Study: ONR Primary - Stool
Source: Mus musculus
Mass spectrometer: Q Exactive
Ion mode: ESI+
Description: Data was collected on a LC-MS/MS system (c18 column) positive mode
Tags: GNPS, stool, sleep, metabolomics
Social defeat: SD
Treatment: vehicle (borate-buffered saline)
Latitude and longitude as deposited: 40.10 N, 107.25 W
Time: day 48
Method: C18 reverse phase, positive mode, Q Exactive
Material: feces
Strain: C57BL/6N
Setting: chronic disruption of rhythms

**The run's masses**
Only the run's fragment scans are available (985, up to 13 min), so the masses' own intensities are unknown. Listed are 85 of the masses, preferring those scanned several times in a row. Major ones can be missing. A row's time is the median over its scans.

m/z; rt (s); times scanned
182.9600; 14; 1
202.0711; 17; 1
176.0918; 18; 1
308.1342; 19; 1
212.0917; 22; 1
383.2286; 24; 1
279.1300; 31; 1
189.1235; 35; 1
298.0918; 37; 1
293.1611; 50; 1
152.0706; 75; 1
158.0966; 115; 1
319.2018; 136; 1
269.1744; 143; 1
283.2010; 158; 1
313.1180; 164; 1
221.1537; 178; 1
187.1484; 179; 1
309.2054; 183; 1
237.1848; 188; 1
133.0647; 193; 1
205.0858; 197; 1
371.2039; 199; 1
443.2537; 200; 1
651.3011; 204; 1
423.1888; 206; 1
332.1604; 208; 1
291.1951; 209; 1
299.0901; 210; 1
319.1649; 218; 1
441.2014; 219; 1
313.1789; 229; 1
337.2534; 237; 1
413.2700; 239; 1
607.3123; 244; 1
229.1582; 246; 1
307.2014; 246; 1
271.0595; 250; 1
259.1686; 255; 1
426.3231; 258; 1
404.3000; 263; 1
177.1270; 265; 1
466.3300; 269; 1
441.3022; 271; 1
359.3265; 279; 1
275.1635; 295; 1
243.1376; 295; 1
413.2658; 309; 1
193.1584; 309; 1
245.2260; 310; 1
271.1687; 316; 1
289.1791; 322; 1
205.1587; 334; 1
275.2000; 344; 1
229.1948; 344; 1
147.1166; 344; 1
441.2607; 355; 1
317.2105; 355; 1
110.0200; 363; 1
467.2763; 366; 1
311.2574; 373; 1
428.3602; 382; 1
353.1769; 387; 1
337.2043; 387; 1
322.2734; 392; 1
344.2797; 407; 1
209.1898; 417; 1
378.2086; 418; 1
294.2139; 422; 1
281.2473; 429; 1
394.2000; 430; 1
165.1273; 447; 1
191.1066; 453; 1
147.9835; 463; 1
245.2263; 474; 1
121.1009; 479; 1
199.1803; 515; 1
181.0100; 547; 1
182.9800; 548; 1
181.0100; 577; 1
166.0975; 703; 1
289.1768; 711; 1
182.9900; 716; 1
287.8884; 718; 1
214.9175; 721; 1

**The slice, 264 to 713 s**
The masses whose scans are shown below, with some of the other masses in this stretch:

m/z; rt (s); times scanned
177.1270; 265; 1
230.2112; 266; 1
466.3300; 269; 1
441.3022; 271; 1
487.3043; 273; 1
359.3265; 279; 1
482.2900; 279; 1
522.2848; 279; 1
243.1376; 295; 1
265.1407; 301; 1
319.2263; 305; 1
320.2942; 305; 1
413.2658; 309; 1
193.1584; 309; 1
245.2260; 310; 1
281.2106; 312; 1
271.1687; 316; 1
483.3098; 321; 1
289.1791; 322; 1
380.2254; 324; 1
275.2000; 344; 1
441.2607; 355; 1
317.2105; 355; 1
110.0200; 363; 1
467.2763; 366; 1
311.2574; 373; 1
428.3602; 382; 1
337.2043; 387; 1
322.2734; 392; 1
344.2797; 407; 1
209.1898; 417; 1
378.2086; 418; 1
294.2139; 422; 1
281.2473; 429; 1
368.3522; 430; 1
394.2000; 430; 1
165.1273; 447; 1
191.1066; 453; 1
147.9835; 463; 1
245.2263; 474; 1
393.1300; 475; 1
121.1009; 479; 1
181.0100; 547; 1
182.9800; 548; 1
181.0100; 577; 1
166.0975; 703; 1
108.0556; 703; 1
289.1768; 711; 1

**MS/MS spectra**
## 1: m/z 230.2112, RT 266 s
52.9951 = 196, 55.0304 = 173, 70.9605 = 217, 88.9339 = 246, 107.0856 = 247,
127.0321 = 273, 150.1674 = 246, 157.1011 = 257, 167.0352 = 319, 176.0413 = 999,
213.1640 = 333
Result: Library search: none. Formula: undetermined.

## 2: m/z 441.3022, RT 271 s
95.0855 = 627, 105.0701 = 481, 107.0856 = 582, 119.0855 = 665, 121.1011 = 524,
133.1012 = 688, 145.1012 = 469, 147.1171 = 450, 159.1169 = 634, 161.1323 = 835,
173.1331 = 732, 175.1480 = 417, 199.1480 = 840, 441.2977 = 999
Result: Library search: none. Formula candidates: C25H45O4S+ 0.35. By mass alone: 173.1331 C13H17+, 161.1323 C12H17+, 159.1169 C12H15+, 147.1171 C11H15+, 145.1012 C11H13+, 133.1012 C10H13+, 121.1011 C9H13+, 119.0855 C9H11+, 107.0856 C8H11+, 105.0701 C8H9+, 95.0855 C7H11+.

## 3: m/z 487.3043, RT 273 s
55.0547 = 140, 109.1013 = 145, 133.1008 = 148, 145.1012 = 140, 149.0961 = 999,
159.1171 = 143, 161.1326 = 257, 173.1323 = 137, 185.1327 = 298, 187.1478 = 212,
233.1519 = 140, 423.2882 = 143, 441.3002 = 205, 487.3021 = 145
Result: The ion is C29H43O6+. Estimated probability 1.00.
Peak assignments: 55.0547: C4H7+ | 109.1013: C8H13+ | 133.1008: C10H13+ | 145.1012: C11H13+ | 149.0961: C10H13O+ | 159.1171: C12H15+ | 161.1326: C12H17+ | 173.1323: C13H17+ | 185.1327: C14H17+ | 187.1478: C14H19+ | 423.2882: C28H39O3+ loss of CH2O2 + H2O | 441.3002: C28H41O4+ loss of CH2O2 | 487.3021: C29H43O6+ precursor

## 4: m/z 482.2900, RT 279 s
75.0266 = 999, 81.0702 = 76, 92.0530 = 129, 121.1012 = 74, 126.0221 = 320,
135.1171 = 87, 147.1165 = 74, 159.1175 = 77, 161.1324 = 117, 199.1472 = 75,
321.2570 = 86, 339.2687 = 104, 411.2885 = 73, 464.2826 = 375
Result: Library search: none. Formula: undetermined. By mass alone: 161.1324 C12H17+, 159.1175 C12H15+, 147.1165 C11H15+, 135.1171 C10H15+, 121.1012 C9H13+, 81.0702 C6H9+.

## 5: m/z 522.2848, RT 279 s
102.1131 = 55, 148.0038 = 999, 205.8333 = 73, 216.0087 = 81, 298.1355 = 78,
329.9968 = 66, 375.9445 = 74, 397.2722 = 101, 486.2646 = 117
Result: Ion C26H45NNaO6S+, likely [M+Na]+ of C26H45NO6S; structure open. Estimated probability 0.95.
Peak assignments: 397.2722: C24H38NaO3+ loss of C2H7NO3S

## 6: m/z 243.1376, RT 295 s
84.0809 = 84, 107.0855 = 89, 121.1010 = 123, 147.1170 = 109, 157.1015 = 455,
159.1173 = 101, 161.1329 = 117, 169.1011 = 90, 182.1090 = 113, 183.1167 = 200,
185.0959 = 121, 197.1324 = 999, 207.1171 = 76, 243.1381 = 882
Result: The ion is C16H19O2+. Estimated probability 0.99.
Peak assignments: 107.0855: C8H11+ loss of C8H8O2 | 121.1010: C9H13+ loss of C7H6O2 | 147.1170: C11H15+ loss of C5H4O2 | 157.1015: C12H13+ loss of C4H6O2 | 159.1173: C12H15+ loss of C4H4O2 | 161.1329: C12H17+ loss of C4H2O2 | 169.1011: C13H13+ loss of C3H6O2 | 182.1090: C14H14+• | 183.1167: C14H15+ loss of C2H4O2 | 185.0959: C13H13O+ loss of C3H6O | 197.1324: C15H17+ loss of CH2O2 | 207.1171: C16H15+ loss of 2 H2O | 243.1381: C16H19O2+ precursor

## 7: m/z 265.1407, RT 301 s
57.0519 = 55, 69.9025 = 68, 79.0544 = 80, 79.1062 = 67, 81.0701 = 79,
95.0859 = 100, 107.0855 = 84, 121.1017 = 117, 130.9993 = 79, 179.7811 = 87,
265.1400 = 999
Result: The ion is C13H22NaO4+. Another ion of the same compound would help confirm this. Estimated probability 0.91.
Peak assignments: 79.0544: C6H7+ loss of C7H15NaO4 | 81.0701: C6H9+ loss of C7H13NaO4 | 95.0859: C7H11+ loss of C6H11NaO4 | 107.0855: C8H11+ loss of C5H11NaO4 | 121.1017: C9H13+ loss of C4H9NaO4 | 265.1400: C13H22NaO4+ precursor

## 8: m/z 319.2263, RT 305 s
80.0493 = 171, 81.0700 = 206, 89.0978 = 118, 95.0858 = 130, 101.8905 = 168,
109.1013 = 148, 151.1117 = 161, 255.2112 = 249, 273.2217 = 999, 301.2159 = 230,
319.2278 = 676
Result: The ion is C20H31O3+. Estimated probability 1.00.
Peak assignments: 81.0700: C6H9+ | 95.0858: C7H11+ | 109.1013: C8H13+ | 151.1117: C10H15O+ loss of C10H16O2 | 255.2112: C19H27+ loss of CH2O2 + H2O | 273.2217: C19H29O+ loss of CH2O2 | 301.2159: C20H29O2+ loss of H2O | 319.2278: C20H31O3+ precursor

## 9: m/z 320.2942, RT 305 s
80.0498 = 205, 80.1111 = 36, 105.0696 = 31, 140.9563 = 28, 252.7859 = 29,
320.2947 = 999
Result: The ion is C21H38NO+. Estimated probability 0.94.
Peak assignments: 80.0498: C5H6N+ | 105.0696: C8H9+ | 320.2947: C21H38NO+ precursor
Ranked candidates: N-[(4-methylphenyl)methyl]-2-undecoxyethanamine, CCCCCCCCCCCOCCNCc1ccc(C)cc1 as [M+H]+, p=5% | 16-pyridin-1-ium-1-ylhexadecan-1-ol, OCCCCCCCCCCCCCCCC[n+]1ccccc1 as [M]+, p=4% | N-[(3-methylphenyl)methyl]-2-undecoxyethanamine, CCCCCCCCCCCOCCNCc1cccc(C)c1 as [M+H]+, p=3% | not listed, p=88%

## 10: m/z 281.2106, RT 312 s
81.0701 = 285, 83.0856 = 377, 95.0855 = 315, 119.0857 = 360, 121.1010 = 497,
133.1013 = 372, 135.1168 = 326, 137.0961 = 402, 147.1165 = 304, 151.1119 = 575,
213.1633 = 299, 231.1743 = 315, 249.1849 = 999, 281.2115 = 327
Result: The ion is C17H29O3+. Estimated probability 1.00.
Peak assignments: 81.0701: C6H9+ | 83.0856: C6H11+ loss of C11H18O3 | 95.0855: C7H11+ loss of C10H18O3 | 119.0857: C9H11+ loss of C8H18O3 | 121.1010: C9H13+ loss of C8H16O3 | 133.1013: C10H13+ loss of C7H16O3 | 135.1168: C10H15+ loss of C7H14O3 | 137.0961: C9H13O+ loss of C8H16O2 | 147.1165: C11H15+ loss of C6H14O3 | 151.1119: C10H15O+ loss of C7H14O2 | 213.1633: C16H21+ | 231.1743: C16H23O+ | 249.1849: C16H25O2+ loss of CH4O | 281.2115: C17H29O3+ precursor

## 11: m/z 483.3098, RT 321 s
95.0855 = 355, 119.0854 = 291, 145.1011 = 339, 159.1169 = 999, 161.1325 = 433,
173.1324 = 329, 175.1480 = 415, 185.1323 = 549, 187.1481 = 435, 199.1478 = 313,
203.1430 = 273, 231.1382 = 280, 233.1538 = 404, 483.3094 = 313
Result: The ion is C30H43O5+. Estimated probability 0.99.
Peak assignments: 95.0855: C7H11+ | 119.0854: C9H11+ | 145.1011: C11H13+ | 159.1169: C12H15+ | 161.1325: C12H17+ | 173.1324: C13H17+ | 175.1480: C13H19+ | 185.1323: C14H17+ | 187.1481: C14H19+ | 199.1478: C15H19+ | 203.1430: C14H19O+ | 231.1382: C15H19O2+ | 233.1538: C15H21O2+ | 483.3094: C30H43O5+ precursor

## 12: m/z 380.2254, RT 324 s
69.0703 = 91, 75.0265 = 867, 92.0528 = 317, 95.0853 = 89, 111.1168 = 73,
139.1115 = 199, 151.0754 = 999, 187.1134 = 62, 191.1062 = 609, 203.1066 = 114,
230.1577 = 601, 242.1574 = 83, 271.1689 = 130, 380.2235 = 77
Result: Ion C21H34NO3S+, likely [M+H]+ of C21H33NO3S; structure open. Estimated probability 0.97. Likely class: Benzopyrans.
Peak assignments: 69.0703: C5H9+ | 75.0265: C3H7S+ | 92.0528: C3H10NS+ | 95.0853: C7H11+ | 111.1168: C8H15+ | 139.1115: C9H15O+ | 151.0754: C9H11O2+ | 191.1062: C12H15O2+ loss of C9H19NOS | 203.1066: C13H15O2+ loss of C8H19NOS | 230.1577: C12H24NOS+ loss of C9H10O2 | 242.1574: C13H24NOS+ loss of C8H10O2 | 271.1689: C18H23O2+ | 380.2235: C21H34NO3S+ precursor
Ranked candidates for C21H33NO3S [M+H]+: CSCCNC(=O)C(C)CCCC1(C)CCc2cc(O)c(C)c(C)c2O1 (in silico), p=21% | not listed, p=79%

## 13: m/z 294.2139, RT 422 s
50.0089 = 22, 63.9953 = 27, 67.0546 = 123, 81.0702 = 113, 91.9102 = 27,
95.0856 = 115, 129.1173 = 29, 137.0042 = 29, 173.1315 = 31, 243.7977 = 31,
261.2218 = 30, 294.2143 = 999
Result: Tentative composition C18H29O3+. What was isolated is the M+1 isotope of that ion. Estimated probability 0.73.

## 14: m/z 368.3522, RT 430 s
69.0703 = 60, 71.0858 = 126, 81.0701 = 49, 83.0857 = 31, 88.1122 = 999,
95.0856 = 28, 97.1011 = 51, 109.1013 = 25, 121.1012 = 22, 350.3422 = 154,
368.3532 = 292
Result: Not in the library, but it fragments like 3-hydroxyhexadecanoyl amylamine (CCCCCCCCCCCCCC(O)CC(=O)NCCCCC) offset by +26.0157 = +C2H2. Ion C23H46NO2+, neutral C23H45NO2. Treat the relationship as a lead only.
Peak assignments: 69.0703: C5H9+ | 71.0858: C5H11+ | 81.0701: C6H9+ | 83.0857: C6H11+ | 88.1122: C5H14N+ | 95.0856: C7H11+ | 97.1011: C7H13+ | 109.1013: C8H13+ | 121.1012: C9H13+ | 350.3422: C23H44NO+ loss of H2O | 368.3532: C23H46NO2+ precursor

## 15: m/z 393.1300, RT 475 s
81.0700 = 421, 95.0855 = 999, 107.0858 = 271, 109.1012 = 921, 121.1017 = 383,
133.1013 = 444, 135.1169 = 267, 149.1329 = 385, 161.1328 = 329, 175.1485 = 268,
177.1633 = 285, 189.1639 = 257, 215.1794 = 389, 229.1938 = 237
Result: Tentative composition C21H22NaO6+. Estimated probability 0.55.
Peak assignments: 81.0700: C6H9+ | 95.0855: C7H11+ | 107.0858: C8H11+ | 109.1012: C8H13+ | 121.1017: C9H13+ | 133.1013: C10H13+ | 135.1169: C10H15+ | 149.1329: C11H17+ | 161.1328: C12H17+ | 175.1485: C13H19+

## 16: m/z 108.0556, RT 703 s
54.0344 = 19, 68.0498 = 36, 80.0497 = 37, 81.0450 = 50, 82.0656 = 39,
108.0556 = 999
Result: Ion C5H6N3+, likely [M+H]+ of C5H5N3; structure open. Estimated probability 0.93.
Peak assignments: 54.0344: C3H4N+ loss of C2H2N2 | 68.0498: C4H6N+ loss of CN2 | 81.0450: C4H5N2+ loss of HCN | 108.0556: C5H6N3+ precursor

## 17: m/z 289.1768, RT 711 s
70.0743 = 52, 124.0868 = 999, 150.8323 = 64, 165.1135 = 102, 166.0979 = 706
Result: Ion C14H21N6O+, likely [M+H]+ of C14H20N6O; structure open. Estimated probability 0.95.
Peak assignments: 124.0868: C6H10N3+ loss of C8H11N3O | 165.1135: C8H13N4+ loss of C6H8N2O | 166.0979: C8H12N3O+ loss of C6H9N3

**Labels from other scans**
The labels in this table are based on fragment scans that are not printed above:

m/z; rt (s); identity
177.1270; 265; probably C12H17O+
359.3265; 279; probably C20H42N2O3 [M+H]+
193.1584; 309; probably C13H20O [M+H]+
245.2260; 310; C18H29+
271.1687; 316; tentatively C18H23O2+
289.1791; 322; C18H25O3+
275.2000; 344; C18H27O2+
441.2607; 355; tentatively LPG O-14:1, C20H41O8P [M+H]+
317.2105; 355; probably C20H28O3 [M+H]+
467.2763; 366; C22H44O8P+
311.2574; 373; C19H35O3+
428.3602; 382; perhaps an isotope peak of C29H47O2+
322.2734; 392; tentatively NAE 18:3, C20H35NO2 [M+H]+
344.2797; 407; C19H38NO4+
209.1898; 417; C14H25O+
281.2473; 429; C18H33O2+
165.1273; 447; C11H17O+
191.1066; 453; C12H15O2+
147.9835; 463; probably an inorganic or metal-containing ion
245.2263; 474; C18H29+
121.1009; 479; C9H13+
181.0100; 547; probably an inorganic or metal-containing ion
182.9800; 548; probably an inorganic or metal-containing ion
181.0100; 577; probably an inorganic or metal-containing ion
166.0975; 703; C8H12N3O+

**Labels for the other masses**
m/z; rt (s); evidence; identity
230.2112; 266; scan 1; unknown
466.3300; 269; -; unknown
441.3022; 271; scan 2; unknown
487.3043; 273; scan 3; C29H43O6+
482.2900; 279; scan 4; unknown
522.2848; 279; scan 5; probably C26H45NO6S [M+Na]+
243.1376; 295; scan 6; C16H19O2+
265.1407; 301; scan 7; probably C13H22NaO4+
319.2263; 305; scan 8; C20H31O3+
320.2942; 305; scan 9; C21H38NO+
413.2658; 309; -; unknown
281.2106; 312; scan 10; C17H29O3+
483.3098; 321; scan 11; C30H43O5+
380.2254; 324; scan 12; probably C21H33NO3S [M+H]+
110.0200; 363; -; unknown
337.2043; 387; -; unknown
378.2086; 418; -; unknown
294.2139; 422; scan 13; perhaps an isotope peak of C18H29O3+
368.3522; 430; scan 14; C23H46NO2+
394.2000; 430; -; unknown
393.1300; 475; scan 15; tentatively C21H22NaO6+
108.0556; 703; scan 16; probably C5H5N3 [M+H]+
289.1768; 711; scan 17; probably C14H20N6O [M+H]+